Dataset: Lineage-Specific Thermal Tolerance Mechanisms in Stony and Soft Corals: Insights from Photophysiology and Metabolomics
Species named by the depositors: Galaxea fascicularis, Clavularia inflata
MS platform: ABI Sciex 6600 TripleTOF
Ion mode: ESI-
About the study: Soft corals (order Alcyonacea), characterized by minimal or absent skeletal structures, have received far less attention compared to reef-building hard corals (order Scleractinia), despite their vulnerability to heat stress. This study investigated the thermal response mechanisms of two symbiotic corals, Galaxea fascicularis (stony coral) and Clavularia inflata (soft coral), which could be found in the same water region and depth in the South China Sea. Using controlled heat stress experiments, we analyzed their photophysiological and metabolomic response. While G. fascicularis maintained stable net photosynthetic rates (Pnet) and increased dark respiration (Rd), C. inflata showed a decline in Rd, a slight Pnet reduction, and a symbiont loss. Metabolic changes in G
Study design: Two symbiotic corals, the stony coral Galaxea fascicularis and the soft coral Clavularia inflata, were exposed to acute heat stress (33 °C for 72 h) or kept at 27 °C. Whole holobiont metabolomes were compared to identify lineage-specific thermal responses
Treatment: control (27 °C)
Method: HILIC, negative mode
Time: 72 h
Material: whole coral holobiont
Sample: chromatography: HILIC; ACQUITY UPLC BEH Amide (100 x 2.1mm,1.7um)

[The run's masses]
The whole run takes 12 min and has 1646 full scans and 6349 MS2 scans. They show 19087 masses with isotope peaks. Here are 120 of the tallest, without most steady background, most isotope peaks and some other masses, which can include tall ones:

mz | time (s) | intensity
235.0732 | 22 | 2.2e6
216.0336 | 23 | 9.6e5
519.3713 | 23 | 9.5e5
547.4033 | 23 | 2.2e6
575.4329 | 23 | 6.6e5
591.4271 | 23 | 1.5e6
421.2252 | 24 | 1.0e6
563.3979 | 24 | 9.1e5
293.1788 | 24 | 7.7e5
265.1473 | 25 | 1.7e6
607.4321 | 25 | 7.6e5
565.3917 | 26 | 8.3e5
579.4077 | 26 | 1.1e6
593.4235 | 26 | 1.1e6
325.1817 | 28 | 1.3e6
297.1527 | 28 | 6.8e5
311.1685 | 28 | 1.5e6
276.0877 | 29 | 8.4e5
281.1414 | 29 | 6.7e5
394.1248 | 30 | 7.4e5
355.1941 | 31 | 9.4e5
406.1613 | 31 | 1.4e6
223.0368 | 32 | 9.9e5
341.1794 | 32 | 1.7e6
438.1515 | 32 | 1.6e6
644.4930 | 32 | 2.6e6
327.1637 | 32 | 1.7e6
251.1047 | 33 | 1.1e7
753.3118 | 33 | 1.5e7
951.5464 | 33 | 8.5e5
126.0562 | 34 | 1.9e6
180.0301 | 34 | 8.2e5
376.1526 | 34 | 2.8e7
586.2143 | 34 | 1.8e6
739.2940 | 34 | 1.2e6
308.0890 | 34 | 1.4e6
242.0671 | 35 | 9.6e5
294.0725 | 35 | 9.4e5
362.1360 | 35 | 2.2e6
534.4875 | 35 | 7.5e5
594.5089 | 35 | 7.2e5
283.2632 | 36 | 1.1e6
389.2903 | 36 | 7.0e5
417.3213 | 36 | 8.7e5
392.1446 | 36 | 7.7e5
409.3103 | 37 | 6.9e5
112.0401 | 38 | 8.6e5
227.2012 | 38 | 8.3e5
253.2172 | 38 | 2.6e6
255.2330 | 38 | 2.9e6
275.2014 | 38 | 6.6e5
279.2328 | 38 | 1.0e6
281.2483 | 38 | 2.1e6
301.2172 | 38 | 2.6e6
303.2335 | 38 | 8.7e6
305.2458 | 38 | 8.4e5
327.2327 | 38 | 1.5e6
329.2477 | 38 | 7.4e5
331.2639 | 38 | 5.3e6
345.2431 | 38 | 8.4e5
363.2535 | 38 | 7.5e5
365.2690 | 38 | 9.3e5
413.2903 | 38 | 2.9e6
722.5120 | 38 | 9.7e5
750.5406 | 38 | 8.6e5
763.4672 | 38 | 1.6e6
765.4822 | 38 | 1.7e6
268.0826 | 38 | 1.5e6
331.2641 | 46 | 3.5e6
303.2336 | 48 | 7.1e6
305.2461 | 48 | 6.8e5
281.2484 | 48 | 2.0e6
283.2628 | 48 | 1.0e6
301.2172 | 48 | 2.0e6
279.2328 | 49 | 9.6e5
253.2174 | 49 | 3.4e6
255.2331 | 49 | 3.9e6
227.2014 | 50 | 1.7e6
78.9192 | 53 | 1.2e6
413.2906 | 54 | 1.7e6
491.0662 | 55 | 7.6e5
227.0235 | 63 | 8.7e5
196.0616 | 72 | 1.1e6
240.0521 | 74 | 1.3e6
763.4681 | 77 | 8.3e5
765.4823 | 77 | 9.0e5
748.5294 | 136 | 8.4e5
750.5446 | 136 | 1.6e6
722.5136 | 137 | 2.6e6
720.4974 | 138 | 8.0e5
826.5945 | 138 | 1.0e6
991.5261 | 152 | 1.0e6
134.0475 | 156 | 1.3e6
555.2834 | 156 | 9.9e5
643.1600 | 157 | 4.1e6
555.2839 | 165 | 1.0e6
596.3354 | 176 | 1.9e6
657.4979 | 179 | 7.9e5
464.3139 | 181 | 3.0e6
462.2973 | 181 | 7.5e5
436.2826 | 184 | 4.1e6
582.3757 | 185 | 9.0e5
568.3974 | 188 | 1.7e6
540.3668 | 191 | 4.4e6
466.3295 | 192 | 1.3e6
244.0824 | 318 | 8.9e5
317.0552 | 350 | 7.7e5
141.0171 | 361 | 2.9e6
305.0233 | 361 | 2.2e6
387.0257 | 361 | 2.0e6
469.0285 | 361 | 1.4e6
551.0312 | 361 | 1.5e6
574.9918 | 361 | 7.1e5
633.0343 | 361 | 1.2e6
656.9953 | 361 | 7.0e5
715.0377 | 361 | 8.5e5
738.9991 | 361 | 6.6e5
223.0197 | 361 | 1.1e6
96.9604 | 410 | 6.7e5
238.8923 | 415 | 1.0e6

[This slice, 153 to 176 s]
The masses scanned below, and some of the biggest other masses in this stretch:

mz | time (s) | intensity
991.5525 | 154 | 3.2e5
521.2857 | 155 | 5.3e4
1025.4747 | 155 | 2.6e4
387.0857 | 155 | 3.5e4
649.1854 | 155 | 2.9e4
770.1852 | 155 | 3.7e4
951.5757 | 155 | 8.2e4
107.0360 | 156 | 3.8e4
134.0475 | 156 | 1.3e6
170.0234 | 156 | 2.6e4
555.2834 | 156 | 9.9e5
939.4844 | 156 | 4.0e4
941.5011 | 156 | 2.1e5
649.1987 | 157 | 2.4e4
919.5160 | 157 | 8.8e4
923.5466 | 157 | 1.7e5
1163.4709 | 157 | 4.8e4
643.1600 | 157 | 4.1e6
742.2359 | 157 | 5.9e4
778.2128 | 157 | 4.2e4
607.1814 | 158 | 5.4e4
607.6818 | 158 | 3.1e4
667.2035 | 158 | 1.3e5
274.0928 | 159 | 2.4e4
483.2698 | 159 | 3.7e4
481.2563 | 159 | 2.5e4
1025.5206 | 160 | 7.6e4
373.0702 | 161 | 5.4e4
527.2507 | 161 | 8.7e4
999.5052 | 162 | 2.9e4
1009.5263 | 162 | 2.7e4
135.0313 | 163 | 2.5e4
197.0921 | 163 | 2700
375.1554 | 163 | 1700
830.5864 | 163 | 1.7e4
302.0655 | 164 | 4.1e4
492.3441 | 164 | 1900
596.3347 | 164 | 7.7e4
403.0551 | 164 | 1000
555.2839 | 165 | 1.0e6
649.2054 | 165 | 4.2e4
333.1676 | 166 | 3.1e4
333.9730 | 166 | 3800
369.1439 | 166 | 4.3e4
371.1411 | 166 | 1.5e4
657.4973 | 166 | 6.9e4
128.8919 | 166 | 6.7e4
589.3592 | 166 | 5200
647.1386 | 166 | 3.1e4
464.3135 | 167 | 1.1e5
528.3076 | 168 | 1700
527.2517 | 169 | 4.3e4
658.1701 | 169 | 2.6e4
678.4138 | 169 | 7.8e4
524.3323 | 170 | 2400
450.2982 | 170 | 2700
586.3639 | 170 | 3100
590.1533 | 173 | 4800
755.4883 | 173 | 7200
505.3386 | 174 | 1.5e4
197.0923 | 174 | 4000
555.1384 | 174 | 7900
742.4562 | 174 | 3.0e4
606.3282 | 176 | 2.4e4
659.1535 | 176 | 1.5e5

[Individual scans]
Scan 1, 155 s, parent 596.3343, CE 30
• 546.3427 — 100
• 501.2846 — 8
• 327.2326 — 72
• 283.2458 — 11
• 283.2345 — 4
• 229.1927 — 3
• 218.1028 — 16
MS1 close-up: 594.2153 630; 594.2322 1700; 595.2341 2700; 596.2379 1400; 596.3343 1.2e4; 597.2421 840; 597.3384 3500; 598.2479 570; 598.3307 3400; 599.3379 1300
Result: Tentatively LDGCC 22:6, CCC=CCC=CCC=CCC=CCC=CCC=CCCC(=O)OCC(O)COC(OCC[N+](C)(C)C)C(=O)[O-] or a related isomer (C32H51NO7, [M+Cl]-). Estimated probability 0.52.
Peak assignments: 218.1028 C9H16NO5- | 327.2326 C22H31O2- | 546.3427 C31H48NO7- loss of CH3Cl

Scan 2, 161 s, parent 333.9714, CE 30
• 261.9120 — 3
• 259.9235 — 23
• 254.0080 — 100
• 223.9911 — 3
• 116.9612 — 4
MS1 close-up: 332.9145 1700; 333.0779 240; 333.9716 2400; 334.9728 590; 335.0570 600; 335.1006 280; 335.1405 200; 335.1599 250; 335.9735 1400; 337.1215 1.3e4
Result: Tentative formulas, best first: C10H9ClN3O4S2- 0.23.

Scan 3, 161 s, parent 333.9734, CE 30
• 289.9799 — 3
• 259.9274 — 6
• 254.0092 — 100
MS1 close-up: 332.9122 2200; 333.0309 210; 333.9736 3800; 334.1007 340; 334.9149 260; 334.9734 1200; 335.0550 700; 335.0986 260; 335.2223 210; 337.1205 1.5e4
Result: Losses from the precursor: HPO3 to 254.0092.

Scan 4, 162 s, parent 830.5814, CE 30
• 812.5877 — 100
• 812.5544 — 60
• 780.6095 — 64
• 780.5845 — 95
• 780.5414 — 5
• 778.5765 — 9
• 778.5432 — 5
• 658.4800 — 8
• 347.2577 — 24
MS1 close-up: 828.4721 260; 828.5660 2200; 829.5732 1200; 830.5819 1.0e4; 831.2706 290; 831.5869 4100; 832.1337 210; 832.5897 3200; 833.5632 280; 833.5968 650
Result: Tentative composition C45H83NO10P-. What was isolated is the M+2 isotope of that ion.

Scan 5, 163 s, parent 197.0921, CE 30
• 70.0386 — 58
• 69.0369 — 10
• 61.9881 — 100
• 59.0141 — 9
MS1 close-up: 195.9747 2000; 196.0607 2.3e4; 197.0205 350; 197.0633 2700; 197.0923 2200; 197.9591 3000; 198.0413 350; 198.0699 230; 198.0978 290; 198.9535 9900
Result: Tentative composition C9H13N2O3-. Estimated probability 0.52. The spectrum may be mixed.
Peak assignments: 59.0141 C2H3O2-

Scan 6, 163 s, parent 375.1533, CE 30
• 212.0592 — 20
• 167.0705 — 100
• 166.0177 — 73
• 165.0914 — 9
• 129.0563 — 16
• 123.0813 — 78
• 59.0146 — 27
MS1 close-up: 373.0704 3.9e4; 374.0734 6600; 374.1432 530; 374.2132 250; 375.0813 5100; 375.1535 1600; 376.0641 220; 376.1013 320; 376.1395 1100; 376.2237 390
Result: Small ions: 59.0146 C2H3O2-. Tentative formulas, best first: C19H23N2O6- 0.23; C17H28O7P- 0.10. The spectrum may be mixed.

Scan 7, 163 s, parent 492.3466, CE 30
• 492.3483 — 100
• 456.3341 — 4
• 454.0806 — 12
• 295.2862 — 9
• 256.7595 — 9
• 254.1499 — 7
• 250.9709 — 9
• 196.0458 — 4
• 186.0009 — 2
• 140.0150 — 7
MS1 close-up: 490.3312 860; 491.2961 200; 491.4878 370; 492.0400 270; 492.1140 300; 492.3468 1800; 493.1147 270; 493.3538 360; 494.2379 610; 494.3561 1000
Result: Ion formula C25H51NO6P-; adduct and structure open. This scan alone may not settle the call.

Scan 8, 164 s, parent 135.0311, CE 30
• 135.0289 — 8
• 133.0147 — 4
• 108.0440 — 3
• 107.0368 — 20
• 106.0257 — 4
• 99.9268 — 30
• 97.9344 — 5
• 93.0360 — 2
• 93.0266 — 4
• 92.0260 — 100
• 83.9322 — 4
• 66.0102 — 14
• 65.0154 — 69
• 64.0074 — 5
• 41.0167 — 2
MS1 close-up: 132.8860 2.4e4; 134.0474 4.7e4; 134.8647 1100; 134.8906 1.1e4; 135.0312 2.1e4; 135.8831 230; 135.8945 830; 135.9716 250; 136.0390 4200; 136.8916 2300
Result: Likely formula C5H4N4O ([M-H]-, ion C5H3N4O-). Estimated probability 0.96. Likely class: Imidazopyrimidines.
Candidates for C5H4N4O [M-H]-, with the chance of each: Hypoxanthine, Oc1ncnc2nc[nH]c12: 25% | Allopurinol, Oc1ncnc2n[nH]cc12: 16% | 2-Hydroxypurine, O=c1ncc2[nH]cnc2[nH]1: 5% | not listed: 54%
Peak assignments: 65.0154 C3HN2- loss of C2H2N2O | 92.0260 C4H2N3- loss of HNCO | 107.0368 C4H3N4- loss of CO

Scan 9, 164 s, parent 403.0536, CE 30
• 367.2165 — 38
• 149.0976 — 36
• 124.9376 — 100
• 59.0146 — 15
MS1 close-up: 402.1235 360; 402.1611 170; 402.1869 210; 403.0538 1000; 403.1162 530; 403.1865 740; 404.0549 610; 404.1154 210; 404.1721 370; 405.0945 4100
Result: Reads as inorganic or metal-containing ion. This scan alone may not settle the call. Estimated probability 0.78. The spectrum may be mixed.

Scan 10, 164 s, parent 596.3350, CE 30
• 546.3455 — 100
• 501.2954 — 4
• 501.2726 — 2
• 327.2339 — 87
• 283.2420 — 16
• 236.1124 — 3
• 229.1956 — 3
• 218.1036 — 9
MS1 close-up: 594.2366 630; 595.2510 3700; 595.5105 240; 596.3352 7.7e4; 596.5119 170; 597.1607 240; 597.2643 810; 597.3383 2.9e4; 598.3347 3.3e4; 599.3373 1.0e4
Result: Tentatively LDGCC 22:6, CCC=CCC=CCC=CCC=CCC=CCC=CCCC(=O)OCC(O)COC(OCC[N+](C)(C)C)C(=O)[O-] or a related isomer (C32H51NO7, [M+Cl]-). Estimated probability 0.52.
Peak assignments: 218.1036 C9H16NO5- | 283.2420 C21H31- | 327.2339 C22H31O2- | 501.2954 C27H46ClO6- loss of C5H5NO | 546.3455 C31H48NO7- loss of CH3Cl

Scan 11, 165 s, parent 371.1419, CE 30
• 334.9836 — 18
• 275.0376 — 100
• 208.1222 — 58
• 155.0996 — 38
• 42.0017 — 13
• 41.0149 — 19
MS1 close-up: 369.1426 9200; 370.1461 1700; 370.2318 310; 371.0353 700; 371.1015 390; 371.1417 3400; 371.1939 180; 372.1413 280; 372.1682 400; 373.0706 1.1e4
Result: Tentative formulas, best first: C20H20FN2O4- 0.13.

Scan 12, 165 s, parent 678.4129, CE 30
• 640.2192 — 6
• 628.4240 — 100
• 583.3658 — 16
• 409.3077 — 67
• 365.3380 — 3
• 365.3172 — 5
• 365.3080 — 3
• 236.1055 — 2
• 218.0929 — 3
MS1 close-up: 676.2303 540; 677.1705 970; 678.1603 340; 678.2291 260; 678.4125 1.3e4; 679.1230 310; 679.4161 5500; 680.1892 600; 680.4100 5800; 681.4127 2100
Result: Tentatively CCC=CCC=CCC=CCC=CCC=CCC=CCC=CCCCCCC(=O)OCC(O)COC(OCC[N+](C)(C)C)C(=O)[O-] or a related isomer (C38H61NO7, [M+Cl]-). Estimated probability 0.65.
Peak assignments: 365.3172 C27H41- | 628.4240 C37H58NO7- loss of CH3Cl

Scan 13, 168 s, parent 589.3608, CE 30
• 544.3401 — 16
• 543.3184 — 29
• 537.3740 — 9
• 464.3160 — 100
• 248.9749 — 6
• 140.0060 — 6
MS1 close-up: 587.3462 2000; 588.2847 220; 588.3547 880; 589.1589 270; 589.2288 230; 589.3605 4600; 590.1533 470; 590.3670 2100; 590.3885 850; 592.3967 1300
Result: Losses from the precursor: CH3NO to 544.3401, C2H6O to 543.3184.

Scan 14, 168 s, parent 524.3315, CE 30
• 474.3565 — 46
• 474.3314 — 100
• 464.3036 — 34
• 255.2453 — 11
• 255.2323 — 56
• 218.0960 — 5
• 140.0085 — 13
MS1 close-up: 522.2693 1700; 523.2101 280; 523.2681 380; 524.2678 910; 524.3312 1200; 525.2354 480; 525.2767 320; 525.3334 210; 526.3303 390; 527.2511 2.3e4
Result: Tentative composition C25H51NO8P-. This ion alone may not settle the call. The spectrum may be mixed.

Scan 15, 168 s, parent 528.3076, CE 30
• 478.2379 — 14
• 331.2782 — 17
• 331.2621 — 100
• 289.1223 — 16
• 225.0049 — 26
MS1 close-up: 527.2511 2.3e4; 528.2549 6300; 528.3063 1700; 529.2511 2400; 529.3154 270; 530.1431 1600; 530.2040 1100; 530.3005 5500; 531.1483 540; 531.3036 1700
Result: Probably LPE 22:4, C27H48NO7P, as [M-H]-. Estimated probability 0.82. The spectrum may be mixed.
Peak assignments: 331.2621 C22H35O2-

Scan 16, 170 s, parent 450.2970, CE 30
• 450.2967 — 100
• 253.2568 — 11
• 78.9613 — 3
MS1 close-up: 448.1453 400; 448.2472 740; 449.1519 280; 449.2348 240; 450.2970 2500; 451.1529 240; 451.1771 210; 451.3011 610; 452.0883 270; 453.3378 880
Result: Ion formula C22H45NO6P-; adduct and structure open. This scan alone may not settle the call.

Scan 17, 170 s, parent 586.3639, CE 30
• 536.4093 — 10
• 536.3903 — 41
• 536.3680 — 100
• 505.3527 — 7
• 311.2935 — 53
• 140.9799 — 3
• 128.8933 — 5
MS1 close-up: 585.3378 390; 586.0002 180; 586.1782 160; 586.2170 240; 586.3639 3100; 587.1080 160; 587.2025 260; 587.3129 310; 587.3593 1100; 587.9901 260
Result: Tentative composition C28H58ClNO7P-. This scan alone may not settle the call. Estimated probability 0.71.
Peak assignments: 311.2935 C20H39O2-

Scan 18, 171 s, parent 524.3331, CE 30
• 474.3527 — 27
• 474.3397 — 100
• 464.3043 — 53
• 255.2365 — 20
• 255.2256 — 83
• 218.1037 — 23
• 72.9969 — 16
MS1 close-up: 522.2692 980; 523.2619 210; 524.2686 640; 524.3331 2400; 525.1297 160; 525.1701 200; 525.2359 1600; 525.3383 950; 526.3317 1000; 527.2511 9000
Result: Tentative composition C25H51NO8P-. This ion alone may not settle the call.

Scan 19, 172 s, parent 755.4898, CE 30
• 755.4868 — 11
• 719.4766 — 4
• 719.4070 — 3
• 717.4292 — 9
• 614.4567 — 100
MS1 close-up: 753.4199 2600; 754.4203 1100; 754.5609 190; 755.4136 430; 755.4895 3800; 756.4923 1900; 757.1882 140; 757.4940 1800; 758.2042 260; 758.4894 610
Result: Tentative formulas, best first: C41H71O12- 0.10; C48H68ClN2O3- 0.10.

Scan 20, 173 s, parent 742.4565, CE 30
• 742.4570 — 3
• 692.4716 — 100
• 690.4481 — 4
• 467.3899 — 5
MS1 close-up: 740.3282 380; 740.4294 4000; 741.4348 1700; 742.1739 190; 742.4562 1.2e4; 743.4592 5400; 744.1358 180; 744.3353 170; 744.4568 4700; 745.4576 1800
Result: Tentative composition C40H70ClNO7P-.

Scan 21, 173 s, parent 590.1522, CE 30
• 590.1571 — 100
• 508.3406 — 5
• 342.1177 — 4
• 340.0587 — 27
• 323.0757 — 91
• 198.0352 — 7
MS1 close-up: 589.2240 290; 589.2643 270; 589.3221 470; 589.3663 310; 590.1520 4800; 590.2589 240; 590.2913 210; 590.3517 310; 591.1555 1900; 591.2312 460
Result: Tentative formulas, best first: C27H28NO14- 0.39.

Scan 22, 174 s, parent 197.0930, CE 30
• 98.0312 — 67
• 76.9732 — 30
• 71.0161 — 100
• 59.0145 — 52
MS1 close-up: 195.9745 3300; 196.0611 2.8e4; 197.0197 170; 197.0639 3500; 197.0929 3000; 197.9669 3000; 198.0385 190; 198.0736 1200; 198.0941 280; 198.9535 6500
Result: Tentative composition C9H13N2O3-. This scan alone may not settle the call. Some main peaks are unassigned, so the spectrum may be mixed. The spectrum may be mixed.

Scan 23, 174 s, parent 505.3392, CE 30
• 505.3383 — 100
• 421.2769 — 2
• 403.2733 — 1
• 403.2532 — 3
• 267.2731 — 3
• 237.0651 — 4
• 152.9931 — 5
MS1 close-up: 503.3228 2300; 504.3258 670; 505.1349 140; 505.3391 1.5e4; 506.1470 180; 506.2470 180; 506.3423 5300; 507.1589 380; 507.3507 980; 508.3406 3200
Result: Tentative formulas, best first: C27H45N4O5- 0.11.

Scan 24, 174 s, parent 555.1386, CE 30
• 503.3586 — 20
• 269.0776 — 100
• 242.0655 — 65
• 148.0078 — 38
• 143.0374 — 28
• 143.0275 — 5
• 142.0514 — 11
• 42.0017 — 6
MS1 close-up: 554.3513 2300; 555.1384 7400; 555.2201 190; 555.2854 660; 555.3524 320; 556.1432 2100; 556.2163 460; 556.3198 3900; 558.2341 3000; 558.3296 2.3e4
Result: Tentative formulas, best first: C22H27N4O11S- 0.25.

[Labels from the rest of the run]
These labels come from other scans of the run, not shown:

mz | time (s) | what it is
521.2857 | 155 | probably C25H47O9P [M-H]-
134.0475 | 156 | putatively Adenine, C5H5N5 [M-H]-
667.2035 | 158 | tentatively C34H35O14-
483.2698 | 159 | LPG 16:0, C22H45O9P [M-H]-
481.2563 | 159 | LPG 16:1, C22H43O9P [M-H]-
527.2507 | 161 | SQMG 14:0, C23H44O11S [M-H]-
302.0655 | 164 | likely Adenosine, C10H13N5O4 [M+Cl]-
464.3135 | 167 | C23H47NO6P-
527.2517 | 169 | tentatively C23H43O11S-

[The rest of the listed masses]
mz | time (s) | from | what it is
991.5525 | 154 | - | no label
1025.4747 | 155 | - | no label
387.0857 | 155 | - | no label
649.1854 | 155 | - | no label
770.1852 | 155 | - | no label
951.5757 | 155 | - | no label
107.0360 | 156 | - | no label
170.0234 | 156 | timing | probably [M+Cl]- of the molecule that gives 134.0475 (putatively Adenine)
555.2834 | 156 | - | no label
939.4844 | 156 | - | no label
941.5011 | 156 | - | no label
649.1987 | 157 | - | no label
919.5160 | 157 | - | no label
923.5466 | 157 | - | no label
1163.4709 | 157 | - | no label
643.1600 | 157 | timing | probably [M+Cl]- of the molecule that gives 667.2035 (tentatively C32H32O12)
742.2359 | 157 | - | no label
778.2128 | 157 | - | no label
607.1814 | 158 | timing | probably [M-H]- of the molecule that gives 667.2035 (tentatively C32H32O12)
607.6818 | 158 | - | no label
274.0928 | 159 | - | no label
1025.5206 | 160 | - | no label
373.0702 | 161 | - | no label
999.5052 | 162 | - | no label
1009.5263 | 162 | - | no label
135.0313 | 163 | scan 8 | probably C5H4N4O [M-H]-
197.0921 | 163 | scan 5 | tentatively C9H13N2O3- (the spectrum may be mixed)
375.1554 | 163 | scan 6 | no label
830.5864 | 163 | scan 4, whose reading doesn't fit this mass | no label
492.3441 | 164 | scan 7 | probably C25H51NO6P-
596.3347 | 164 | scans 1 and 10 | tentatively LDGCC 22:6 or an isomer, C32H51NO7 [M+Cl]-
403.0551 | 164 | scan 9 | probably an inorganic or metal-containing ion
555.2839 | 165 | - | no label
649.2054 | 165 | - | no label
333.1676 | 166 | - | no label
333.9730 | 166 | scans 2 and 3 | no label
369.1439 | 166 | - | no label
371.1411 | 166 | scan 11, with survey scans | probably an isotope peak of 369.1439
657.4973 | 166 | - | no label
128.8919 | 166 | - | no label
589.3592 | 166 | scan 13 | no label
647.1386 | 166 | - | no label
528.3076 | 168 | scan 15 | likely LPE 22:4, C27H48NO7P [M-H]- (the spectrum may be mixed)
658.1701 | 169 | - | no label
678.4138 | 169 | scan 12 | tentatively CCC=CCC=CCC=CCC=CCC=CCC=CCC=CCCCCCC(=O)OCC(O)COC(OCC[N+](C)(C)C)C(=O)[O-] or an isomer, C38H61NO7 [M+Cl]-
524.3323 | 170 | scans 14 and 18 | tentatively C25H51NO8P- (the spectrum may be mixed)
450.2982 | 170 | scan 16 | probably C22H45NO6P-
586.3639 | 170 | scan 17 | tentatively C28H58ClNO7P-
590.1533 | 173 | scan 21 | no label
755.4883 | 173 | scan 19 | no label
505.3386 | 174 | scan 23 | no label
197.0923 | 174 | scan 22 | tentatively C9H13N2O3- (the spectrum may be mixed)
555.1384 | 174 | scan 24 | no label
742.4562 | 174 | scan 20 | tentatively C40H70ClNO7P-
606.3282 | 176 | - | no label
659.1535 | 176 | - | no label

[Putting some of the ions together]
- At 156 s, 2 masses probably come from one molecule, putatively Adenine (C5H5N5): 134.0475 [M-H]- and 170.0234 [M+Cl]-.
- At 158 s, 3 masses probably come from one molecule, C32H32O12: 667.2035 [M+CH3COO]-, 607.1814 [M-H]- and 643.1600 [M+Cl]-.